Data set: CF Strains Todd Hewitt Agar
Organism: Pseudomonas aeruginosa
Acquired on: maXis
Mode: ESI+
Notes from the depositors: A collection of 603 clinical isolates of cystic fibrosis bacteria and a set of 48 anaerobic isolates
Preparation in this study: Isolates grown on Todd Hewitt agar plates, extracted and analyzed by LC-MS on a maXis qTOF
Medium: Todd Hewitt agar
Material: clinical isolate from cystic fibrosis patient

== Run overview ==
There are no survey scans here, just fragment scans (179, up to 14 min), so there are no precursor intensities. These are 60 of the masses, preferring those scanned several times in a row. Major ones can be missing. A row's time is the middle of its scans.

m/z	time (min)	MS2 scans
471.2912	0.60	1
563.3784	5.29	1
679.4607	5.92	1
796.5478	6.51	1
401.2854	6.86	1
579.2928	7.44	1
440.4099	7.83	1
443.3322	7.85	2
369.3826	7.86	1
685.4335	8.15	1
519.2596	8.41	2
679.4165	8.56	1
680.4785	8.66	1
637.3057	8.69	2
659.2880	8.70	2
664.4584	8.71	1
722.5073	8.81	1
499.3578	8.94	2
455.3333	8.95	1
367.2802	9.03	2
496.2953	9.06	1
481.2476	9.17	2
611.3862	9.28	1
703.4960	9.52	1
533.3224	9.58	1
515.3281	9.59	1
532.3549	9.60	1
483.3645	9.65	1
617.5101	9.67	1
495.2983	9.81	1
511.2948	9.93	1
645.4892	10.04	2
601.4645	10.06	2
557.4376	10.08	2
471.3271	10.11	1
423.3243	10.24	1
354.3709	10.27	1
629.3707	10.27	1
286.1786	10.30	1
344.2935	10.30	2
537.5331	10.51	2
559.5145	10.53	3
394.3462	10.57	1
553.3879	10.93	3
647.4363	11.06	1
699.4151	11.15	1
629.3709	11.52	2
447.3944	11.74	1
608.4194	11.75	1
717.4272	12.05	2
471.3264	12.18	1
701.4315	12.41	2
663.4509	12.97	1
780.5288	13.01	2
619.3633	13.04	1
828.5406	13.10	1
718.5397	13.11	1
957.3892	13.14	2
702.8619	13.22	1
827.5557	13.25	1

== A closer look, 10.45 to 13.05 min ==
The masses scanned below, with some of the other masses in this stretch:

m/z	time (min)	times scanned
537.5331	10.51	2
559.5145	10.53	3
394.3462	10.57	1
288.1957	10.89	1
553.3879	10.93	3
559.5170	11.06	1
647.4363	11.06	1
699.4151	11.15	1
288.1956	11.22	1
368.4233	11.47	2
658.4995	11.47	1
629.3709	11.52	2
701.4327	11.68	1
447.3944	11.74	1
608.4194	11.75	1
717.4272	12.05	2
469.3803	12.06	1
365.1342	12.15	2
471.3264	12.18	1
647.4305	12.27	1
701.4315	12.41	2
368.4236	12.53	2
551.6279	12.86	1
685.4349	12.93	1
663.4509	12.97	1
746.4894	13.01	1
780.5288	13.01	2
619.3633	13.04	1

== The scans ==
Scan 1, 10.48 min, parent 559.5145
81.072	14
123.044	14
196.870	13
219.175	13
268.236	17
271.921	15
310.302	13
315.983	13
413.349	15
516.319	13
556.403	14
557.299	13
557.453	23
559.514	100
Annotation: Best ion formula, uncertain: C34H68N2NaO2+. Another ion of the same compound would help confirm this.

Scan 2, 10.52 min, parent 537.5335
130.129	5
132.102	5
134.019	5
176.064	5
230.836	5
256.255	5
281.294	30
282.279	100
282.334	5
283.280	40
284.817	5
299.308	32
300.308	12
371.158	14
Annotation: Likely formula C34H68N2O2 ([M+H]+, ion C34H69N2O2+). This scan alone may not settle the call. (p = 0.72).
Structure candidates for C34H68N2O2 [M+H]+, most likely first:
- 0.15 N-[2-(hexadecanoylamino)ethyl]hexadecanamide, CCCCCCCCCCCCCCCC(=O)NCCNC(=O)CCCCCCCCCCCCCCC
- 0.85 something else
Fragment ions:
- 282.279 C18H36NO+
- 281.294 C18H37N2+
- 132.102 C6H14NO2+

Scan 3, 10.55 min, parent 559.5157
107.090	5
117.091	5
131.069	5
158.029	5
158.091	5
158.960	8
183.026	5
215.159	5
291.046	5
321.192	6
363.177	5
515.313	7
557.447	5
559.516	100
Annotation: Appears at about the same time as scan 2, and the two masses fit one molecule, C34H68N2O2, as [M+H]+ there and [M+Na]+ here. The ion is then C34H68N2NaO2+.

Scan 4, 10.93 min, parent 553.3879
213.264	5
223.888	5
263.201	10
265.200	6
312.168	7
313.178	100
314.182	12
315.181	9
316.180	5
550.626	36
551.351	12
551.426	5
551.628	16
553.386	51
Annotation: Best ion formula, uncertain: C30H58NaO5S+. (p = 0.59).
Structure candidates for C30H58O5S [M+Na]+, most likely first:
- 0.48 Didodecyl 3,3'-sulphinylbispropionate, CCCCCCCCCCCCOC(=O)CC[S+]([O-])CCC(=O)OCCCCCCCCCCCC
- 0.52 something else
Fragment ions:
- 553.386 precursor
- 313.178 C15H30NaO3S+
- 265.200 C13H29O5+
- 263.201 C17H27O2+

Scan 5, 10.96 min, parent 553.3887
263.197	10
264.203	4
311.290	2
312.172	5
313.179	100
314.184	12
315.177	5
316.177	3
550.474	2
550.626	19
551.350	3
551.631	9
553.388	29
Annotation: Best ion formula, uncertain: C30H58NaO5S+. (p = 0.71).
Structure candidates for C30H58O5S [M+Na]+, most likely first:
- 0.37 Didodecyl 3,3'-sulphinylbispropionate, CCCCCCCCCCCCOC(=O)CC[S+]([O-])CCC(=O)OCCCCCCCCCCCC
- 0.63 something else
Fragment ions:
- 553.388 precursor
- 313.179 C15H30NaO3S+
- 263.197 C15H28NaO2+

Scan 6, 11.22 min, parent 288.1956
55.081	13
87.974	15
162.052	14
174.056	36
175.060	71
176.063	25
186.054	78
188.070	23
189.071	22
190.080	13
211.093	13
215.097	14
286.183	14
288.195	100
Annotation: Best ion formula, uncertain: C18H26NO2+. Much of the strong signal is not assigned to this ion.

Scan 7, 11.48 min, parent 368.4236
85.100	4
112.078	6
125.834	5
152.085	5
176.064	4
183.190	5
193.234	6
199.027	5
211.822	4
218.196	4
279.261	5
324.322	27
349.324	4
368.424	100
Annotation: Best ion formula, uncertain: C25H54N+. This scan alone may not settle the call.

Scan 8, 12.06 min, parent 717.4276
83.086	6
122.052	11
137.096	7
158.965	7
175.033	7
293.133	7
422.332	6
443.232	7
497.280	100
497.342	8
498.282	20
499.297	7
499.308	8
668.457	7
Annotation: By mass alone: 83.086 C6H11+. Formula: undetermined. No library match.

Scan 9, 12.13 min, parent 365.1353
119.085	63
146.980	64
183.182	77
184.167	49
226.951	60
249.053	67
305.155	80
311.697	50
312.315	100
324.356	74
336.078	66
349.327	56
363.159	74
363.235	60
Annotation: Best ion formula, uncertain: C20H22NaO5+. This scan alone may not settle the call. Much of the strong signal is not assigned to this ion.

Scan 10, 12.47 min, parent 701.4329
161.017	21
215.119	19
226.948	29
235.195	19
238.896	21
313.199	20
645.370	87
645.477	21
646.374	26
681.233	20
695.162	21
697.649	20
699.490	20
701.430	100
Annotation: Mass differences fit C4H8 to 645.370. Formula: undetermined. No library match.

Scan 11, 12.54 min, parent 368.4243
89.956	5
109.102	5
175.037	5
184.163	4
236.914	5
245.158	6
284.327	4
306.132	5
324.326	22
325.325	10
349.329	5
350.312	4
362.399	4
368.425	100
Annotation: Best ion formula, uncertain: C25H54N+.

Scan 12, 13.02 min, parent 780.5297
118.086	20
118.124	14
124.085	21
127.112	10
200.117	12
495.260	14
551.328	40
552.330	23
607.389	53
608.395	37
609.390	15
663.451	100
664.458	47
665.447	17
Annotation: By mass alone: 127.112 C8H15O+, 118.086 C5H12NO2+. Formula: undetermined. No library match.

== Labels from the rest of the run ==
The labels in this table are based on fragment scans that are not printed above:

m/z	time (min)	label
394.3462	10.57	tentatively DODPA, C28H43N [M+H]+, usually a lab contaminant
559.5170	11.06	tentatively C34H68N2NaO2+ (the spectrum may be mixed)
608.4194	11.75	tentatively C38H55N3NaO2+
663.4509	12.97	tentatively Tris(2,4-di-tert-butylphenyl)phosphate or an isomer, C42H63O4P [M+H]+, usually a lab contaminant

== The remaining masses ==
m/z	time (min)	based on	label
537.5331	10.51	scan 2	probably C34H68N2O2 [M+H]+
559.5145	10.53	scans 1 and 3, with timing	probably [M+Na]+ of the molecule that gives 537.5331 (C34H68N2O2)
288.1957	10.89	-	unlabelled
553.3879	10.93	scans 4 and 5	tentatively C30H58NaO5S+
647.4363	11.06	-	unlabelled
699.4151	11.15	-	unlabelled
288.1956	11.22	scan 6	tentatively C18H26NO2+ (the spectrum may be mixed)
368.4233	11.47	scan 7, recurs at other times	tentatively C25H54N+ (perhaps background, or a peak's tail)
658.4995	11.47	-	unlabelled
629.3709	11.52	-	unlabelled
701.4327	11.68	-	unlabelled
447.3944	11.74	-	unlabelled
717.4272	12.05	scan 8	unlabelled
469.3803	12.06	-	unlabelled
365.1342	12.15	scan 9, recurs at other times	tentatively C20H22NaO5+ (the spectrum may be mixed) (perhaps background, or a peak's tail)
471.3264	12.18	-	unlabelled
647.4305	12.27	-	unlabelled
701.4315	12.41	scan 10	unlabelled
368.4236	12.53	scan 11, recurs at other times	tentatively C25H54N+ (perhaps background, or a peak's tail)
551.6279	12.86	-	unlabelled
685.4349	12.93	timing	probably [M+Na]+ of the molecule that gives 663.4509 (tentatively Tris(2,4-di-tert-butylphenyl)phosphate or an isomer), usually a lab contaminant
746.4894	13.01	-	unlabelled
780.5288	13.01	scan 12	unlabelled
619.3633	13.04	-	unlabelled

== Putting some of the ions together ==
- At 10.51 min, 2 masses probably come from one molecule, C34H68N2O2: 537.5331 [M+H]+ and 559.5145 [M+Na]+.
- At 12.97 min, 2 masses probably come from one molecule, tentatively Tris(2,4-di-tert-butylphenyl)phosphate or an isomer (C42H63O4P), usually a lab contaminant: 663.4509 [M+H]+ and 685.4349 [M+Na]+.